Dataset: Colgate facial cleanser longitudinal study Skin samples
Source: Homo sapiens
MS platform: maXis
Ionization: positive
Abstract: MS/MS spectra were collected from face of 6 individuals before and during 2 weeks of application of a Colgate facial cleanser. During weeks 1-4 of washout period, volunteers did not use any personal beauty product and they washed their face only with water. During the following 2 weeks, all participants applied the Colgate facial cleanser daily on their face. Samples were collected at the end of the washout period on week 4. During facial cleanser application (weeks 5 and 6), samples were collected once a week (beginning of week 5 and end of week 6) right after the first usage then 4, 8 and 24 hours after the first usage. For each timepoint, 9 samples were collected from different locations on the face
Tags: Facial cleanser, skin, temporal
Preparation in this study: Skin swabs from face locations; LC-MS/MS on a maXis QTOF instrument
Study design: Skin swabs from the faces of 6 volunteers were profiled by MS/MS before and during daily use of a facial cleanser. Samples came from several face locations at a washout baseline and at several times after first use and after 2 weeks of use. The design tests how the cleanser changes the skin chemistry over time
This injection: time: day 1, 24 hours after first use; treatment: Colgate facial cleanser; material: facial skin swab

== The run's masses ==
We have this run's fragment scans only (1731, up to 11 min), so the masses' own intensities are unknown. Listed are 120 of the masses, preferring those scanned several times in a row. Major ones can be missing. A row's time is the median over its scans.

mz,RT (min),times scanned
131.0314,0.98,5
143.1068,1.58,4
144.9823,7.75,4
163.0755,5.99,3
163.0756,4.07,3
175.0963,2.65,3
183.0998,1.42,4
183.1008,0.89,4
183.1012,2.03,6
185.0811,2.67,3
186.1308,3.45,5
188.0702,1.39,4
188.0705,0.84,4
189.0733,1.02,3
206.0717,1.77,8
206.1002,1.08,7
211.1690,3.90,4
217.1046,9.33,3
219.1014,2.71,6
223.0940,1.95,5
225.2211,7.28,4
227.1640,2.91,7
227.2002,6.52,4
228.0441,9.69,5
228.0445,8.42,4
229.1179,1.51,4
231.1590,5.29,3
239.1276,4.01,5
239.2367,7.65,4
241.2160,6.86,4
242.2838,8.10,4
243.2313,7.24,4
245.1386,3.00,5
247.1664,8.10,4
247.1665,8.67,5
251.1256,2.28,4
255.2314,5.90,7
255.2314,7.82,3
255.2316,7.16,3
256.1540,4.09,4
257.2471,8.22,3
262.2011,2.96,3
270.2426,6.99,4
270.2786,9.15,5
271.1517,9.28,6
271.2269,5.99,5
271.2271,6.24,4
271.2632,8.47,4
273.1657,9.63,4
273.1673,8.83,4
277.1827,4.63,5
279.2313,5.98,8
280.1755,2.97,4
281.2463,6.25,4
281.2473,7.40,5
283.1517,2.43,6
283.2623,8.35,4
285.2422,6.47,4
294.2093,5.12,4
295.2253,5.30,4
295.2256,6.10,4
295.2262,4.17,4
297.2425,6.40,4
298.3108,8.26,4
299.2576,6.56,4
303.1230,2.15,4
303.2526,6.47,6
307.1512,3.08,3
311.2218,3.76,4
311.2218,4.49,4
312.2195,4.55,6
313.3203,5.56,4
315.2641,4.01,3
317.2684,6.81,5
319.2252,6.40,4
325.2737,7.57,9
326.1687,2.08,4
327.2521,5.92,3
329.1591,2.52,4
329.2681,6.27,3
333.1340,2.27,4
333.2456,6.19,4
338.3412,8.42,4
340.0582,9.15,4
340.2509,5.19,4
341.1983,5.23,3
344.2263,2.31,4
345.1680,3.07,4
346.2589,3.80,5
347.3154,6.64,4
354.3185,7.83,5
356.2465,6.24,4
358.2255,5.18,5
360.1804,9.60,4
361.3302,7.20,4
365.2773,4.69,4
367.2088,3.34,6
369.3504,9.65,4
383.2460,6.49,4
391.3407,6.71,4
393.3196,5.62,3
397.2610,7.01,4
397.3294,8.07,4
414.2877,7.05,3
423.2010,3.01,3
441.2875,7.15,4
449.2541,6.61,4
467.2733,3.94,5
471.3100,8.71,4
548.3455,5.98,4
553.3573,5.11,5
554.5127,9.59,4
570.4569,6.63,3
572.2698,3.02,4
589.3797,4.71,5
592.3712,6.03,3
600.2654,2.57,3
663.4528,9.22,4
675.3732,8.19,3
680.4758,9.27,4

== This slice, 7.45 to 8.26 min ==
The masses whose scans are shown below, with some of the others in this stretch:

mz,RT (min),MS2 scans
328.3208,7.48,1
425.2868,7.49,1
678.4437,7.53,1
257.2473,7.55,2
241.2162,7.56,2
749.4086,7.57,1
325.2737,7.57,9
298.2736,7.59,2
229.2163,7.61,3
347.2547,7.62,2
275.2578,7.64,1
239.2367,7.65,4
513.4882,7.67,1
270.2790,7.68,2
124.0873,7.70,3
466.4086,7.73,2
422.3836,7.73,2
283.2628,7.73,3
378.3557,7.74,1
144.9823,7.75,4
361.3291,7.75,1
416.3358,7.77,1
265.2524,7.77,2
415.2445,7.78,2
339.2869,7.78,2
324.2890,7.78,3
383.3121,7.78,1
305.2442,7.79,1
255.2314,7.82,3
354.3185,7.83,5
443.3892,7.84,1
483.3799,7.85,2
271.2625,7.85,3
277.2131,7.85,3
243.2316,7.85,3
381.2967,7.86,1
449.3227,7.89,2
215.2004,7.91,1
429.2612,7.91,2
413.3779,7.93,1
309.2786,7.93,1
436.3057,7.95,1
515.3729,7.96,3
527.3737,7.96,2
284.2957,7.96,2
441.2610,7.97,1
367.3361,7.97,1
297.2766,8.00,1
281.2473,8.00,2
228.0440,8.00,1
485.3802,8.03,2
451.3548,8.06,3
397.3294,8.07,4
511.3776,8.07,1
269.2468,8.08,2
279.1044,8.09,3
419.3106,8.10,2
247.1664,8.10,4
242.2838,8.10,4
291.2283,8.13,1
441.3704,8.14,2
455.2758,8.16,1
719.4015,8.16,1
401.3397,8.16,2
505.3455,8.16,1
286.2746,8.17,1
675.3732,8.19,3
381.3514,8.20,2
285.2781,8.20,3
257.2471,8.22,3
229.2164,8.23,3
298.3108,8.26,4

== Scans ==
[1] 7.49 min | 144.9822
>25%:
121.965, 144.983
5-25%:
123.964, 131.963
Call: Likely inorganic or metal-containing ion. (p = 0.80)

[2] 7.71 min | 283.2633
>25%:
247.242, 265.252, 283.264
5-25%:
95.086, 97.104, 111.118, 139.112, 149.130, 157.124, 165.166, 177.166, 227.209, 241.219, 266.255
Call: The ion is C18H35O2+. (p = 1.00).
Peak formulas, by exact mass: m/z 283.264 C18H35O2+ (precursor); m/z 265.252 C18H33O+ (H2O lost); m/z 247.242 C18H31+ (2 H2O lost); m/z 139.112 C9H15O+; m/z 111.118 C8H15+; m/z 95.086 C7H11+

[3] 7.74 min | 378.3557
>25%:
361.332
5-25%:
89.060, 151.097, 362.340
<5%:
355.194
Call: Tentatively 2-[2-(2-pentadecoxyethoxy)ethoxy]ethanol, CCCCCCCCCCCCCCCOCCOCCOCCO or a related isomer (C21H44O4, [M+NH4]+). (p = 0.60).
Peak formulas, by exact mass: m/z 361.332 C21H45O4+ (NH3 lost); m/z 151.097 C6H15O4+

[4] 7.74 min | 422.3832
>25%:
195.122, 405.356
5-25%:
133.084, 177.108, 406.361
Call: Tentative composition C23H52NO5+. This scan alone may not settle the call. (p = 0.73).
Peak formulas, by exact mass: m/z 405.356 C23H49O5+ (NH3 lost); m/z 195.122 C8H19O5+
Possible structures for C23H48O5 [M+NH4]+ (probability): 2-[2-[2-(2-pentadecoxyethoxy)ethoxy]ethoxy]ethanol, CCCCCCCCCCCCCCCOCCOCCOCCOCCO: 0.24; none of these: 0.76

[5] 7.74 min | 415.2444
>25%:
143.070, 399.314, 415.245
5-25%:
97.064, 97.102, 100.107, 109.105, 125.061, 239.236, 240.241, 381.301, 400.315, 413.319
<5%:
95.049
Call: Tentative composition C23H36NaO5+. This spectrum alone may not be enough to confirm it.

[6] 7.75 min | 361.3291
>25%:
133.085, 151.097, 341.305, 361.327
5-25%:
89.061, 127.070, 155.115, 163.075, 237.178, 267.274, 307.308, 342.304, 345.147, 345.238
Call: Comes out with scan 3, and the two masses fit one molecule, C21H44O4, as [M+NH4]+ there and [M+H]+ here. Tentatively 2-[2-(2-pentadecoxyethoxy)ethoxy]ethanol, CCCCCCCCCCCCCCCOCCOCCOCCO or a related isomer (C21H44O4, [M+H]+). (p = 0.62). Class: Organooxygen compounds. This scan alone may not settle the call.
Peak formulas, by exact mass: m/z 361.327 C21H45O4+ (precursor); m/z 151.097 C6H15O4+

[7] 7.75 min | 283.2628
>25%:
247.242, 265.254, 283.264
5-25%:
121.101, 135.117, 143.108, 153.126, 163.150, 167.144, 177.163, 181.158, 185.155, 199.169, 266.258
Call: The ion is C18H35O2+. (p = 1.00).
Peak formulas, by exact mass: m/z 283.264 C18H35O2+ (precursor); m/z 265.254 C18H33O+ (H2O lost); m/z 247.242 C18H31+ (2 H2O lost); m/z 199.169 C12H23O2+ (C6H12 lost); m/z 181.158 C12H21O+; m/z 167.144 C11H19O+; m/z 153.126 C10H17O+; m/z 135.117 C10H15+; m/z 121.101 C9H13+

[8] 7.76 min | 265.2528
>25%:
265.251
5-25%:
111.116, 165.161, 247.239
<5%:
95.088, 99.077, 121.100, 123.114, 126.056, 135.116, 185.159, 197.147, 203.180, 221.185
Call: The ion is C18H33O+.

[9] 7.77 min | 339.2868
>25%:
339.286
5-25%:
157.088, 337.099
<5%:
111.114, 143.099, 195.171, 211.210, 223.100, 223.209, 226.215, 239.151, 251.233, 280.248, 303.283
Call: Tentative composition C21H39O3+. This scan alone may not settle the call.

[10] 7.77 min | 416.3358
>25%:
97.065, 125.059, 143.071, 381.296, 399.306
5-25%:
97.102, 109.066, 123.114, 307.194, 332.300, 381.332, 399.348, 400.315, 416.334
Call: Tentative composition C23H46NO5+.

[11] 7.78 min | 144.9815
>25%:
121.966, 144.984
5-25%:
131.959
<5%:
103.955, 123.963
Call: Likely inorganic or metal-containing ion. (p = 0.80)

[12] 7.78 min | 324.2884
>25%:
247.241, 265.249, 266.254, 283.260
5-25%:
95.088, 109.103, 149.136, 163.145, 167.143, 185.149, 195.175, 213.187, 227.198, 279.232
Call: The ion is C20H38NO2+. This scan alone may not settle the call.

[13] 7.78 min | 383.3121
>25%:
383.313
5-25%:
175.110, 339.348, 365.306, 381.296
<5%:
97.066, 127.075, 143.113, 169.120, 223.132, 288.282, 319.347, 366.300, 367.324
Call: Appears at about the same time as scan 3, and the two masses fit one molecule, C21H44O4, as [M+NH4]+ there and [M+Na]+ here. Going by this scan only: Tentative composition C23H43O4+. This scan alone may not settle the call.

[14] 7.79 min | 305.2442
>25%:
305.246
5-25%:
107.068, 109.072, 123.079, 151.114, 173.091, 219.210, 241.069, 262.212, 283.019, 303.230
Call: Tentative composition C20H33O2+. This scan alone may not settle the call.

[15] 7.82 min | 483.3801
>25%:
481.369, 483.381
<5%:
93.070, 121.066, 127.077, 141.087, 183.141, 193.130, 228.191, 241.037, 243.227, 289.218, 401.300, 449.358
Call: Tentative composition C30H52NaO3+. This scan alone may not settle the call.

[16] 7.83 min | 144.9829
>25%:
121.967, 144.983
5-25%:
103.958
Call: Tentative composition C5H2N2NaS+. This scan alone may not settle the call. Some main peaks are unassigned, so the spectrum may be mixed.

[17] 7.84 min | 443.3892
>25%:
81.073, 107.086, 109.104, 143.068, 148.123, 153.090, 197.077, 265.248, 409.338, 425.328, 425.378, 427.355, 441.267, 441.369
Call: Tentative composition C30H51O2+. Some main peaks are unassigned, so the spectrum may be mixed.

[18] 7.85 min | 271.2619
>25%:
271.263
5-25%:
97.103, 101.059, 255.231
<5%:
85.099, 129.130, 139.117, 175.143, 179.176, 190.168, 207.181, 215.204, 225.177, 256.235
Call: Tentative composition C17H35O2+.

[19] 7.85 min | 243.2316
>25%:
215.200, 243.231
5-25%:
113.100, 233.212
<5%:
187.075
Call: Likely formula C15H30O2 ([M+H]+, ion C15H31O2+). (p = 0.91).
Peak formulas, by exact mass: m/z 243.231 C15H31O2+ (precursor); m/z 215.200 C13H27O2+ (C2H4 lost)
Possible structures for C15H30O2 [M+H]+ (probability): Ethyl tridecanoate, CCCCCCCCCCCCC(=O)OCC: 0.44; none of these: 0.56

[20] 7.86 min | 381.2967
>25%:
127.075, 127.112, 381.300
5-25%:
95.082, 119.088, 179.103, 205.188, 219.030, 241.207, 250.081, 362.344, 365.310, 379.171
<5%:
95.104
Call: The ion is C21H42NaO4+. Another ion of the same compound would help confirm this.

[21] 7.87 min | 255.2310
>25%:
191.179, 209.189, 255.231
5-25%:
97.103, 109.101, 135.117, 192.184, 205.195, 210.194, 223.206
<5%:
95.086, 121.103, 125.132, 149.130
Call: The ion is C16H31O2+. May be an in-source fragment. (p = 1.00).
Peak formulas, by exact mass: m/z 255.231 C16H31O2+ (precursor); m/z 223.206 C15H27O+ (CH4O lost); m/z 209.189 C14H25O+ (C2H6O lost); m/z 205.195 C15H25+; m/z 191.179 C14H23+; m/z 135.117 C10H15+; m/z 125.132 C9H17+; m/z 109.101 C8H13+; m/z 95.086 C7H11+

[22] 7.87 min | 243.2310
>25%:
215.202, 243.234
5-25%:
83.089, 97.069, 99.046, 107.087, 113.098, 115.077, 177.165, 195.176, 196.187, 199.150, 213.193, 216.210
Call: Ranked ion formulas (unconfirmed): C15H31O2+, score 0.10.

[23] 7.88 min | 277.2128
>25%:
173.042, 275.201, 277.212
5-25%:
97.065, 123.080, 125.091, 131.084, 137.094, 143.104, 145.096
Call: The ion is C16H30NaO2+. Another ion of the same compound would help confirm this.

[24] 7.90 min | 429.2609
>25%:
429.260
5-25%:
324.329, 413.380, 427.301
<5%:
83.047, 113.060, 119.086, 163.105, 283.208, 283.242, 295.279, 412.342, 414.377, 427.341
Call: Small ions: 119.086 C9H11+, 113.060 C6H9O2+.

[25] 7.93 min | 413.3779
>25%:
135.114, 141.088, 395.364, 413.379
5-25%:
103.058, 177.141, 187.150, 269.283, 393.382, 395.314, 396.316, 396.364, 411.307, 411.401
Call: The ion is C29H49O+. Some main peaks are unassigned, so the spectrum may be mixed.

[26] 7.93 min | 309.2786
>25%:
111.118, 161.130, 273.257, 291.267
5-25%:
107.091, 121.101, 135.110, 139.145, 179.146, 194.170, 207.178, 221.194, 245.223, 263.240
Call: The ion is C20H37O2+. Some main peaks are unassigned, so the spectrum may be mixed.

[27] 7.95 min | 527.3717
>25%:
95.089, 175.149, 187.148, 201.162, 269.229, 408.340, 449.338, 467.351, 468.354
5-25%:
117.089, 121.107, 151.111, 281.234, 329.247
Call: Tentative composition C33H51O5+.

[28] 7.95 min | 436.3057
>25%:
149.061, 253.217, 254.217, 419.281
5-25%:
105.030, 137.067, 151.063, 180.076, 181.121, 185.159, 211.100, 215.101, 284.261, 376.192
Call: Tentative composition C25H42NO5+. (p = 0.63).
Peak formulas, by exact mass: m/z 419.281 C25H39O5+ (NH3 lost); m/z 253.217 C16H29O2+; m/z 181.121 C11H17O2+; m/z 149.061 C9H9O2+

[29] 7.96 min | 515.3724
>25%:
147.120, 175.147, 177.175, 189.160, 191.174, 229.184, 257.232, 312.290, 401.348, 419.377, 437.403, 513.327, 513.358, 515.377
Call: Tentative composition C32H51O5+. This scan alone may not settle the call. Some main peaks are unassigned, so the spectrum may be mixed.

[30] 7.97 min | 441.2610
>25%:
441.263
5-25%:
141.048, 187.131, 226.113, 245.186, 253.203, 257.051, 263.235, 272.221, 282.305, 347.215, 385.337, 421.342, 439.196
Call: Tentative composition C27H37O5+. This scan alone may not settle the call.

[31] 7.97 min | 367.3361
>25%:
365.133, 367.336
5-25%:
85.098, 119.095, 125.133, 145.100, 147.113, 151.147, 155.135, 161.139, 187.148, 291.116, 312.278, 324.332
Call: Tentative composition C27H43+. This scan alone may not settle the call.

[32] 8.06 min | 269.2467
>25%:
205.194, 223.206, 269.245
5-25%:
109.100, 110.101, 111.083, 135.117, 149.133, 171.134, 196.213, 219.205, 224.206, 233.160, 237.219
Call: The ion is C17H33O2+. (p = 0.98).
Peak formulas, by exact mass: m/z 269.245 C17H33O2+ (precursor); m/z 223.206 C15H27O+ (C2H6O lost); m/z 205.194 C15H25+; m/z 135.117 C10H15+; m/z 109.100 C8H13+

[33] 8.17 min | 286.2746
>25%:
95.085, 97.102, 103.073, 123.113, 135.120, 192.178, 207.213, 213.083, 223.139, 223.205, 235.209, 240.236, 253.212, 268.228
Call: Small ions: 97.102 C7H13+.

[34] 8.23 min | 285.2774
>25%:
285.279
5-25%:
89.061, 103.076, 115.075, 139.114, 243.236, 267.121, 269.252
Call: Likely formula C18H36O2 ([M+H]+, ion C18H37O2+). (p = 0.92).
Peak formulas, by exact mass: m/z 285.279 C18H37O2+ (precursor); m/z 115.075 C6H11O2+; m/z 103.076 C5H11O2+

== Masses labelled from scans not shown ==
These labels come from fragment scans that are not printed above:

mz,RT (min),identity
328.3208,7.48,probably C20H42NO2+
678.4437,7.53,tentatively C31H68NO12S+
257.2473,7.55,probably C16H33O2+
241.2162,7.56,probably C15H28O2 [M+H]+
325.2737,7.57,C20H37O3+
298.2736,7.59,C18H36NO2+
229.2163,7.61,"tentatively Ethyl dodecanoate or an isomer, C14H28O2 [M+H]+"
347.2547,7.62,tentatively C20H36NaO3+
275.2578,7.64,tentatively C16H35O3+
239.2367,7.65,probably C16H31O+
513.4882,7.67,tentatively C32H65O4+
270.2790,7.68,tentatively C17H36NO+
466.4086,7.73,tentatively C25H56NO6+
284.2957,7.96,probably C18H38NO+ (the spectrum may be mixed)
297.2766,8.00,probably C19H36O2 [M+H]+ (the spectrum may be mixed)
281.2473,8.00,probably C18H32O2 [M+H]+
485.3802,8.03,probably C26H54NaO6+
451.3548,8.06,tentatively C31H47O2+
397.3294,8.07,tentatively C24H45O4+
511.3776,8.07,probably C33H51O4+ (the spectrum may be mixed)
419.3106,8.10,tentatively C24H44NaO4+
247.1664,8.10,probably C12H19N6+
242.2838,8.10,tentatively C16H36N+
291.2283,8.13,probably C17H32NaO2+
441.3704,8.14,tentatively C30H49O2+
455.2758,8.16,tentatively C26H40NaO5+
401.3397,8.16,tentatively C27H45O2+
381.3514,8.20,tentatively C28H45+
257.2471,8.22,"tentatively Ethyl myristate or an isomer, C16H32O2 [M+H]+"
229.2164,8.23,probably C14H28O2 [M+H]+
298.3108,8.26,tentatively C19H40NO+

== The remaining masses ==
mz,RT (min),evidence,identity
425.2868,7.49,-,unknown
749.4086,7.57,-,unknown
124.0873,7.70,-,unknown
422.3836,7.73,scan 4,tentatively C23H52NO5+
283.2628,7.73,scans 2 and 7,C18H35O2+
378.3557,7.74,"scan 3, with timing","probably [M+NH4]+ of the molecule that gives 361.3291 (tentatively 2-[2-(2-pentadecoxyethoxy)ethoxy]ethanol or an isomer), usually a lab contaminant"
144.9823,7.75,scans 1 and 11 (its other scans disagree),probably an inorganic or metal-containing ion
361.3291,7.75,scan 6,"tentatively 2-[2-(2-pentadecoxyethoxy)ethoxy]ethanol or an isomer, C21H44O4 [M+H]+, usually a lab contaminant"
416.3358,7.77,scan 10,tentatively C23H46NO5+
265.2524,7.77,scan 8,probably C18H33O+
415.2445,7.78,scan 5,tentatively C23H36NaO5+
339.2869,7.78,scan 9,tentatively C21H39O3+
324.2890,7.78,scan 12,probably C20H38NO2+
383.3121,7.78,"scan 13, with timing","tentatively C23H43O4+, though it may just be [M+Na]+ of the molecule that gives 361.3291 (tentatively 2-[2-(2-pentadecoxyethoxy)ethoxy]ethanol or an isomer), usually a lab contaminant"
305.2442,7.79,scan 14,tentatively C20H33O2+
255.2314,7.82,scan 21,C16H31O2+
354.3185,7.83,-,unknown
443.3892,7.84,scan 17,tentatively C30H51O2+ (the spectrum may be mixed)
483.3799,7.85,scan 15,tentatively C30H52NaO3+
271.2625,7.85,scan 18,tentatively C17H35O2+
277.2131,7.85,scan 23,probably C16H30NaO2+
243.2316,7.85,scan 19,probably C15H30O2 [M+H]+
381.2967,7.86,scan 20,probably C21H42NaO4+
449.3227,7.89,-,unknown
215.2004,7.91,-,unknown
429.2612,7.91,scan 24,unknown
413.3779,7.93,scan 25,probably C29H49O+ (the spectrum may be mixed)
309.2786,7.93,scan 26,probably C20H37O2+ (the spectrum may be mixed)
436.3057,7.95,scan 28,tentatively C25H42NO5+
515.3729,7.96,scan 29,tentatively C32H51O5+ (the spectrum may be mixed)
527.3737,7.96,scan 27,tentatively C33H51O5+
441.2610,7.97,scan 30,tentatively C27H37O5+
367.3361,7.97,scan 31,tentatively C27H43+
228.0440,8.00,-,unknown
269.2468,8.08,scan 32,C17H33O2+
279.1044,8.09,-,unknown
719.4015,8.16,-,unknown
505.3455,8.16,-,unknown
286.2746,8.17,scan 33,unknown
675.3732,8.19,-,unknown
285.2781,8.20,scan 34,probably C18H36O2 [M+H]+

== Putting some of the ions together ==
- At 7.75 min, 2 masses probably come from one molecule, tentatively 2-[2-(2-pentadecoxyethoxy)ethoxy]ethanol or an isomer (C21H44O4), usually a lab contaminant: 361.3291 [M+H]+ and 378.3557 [M+NH4]+.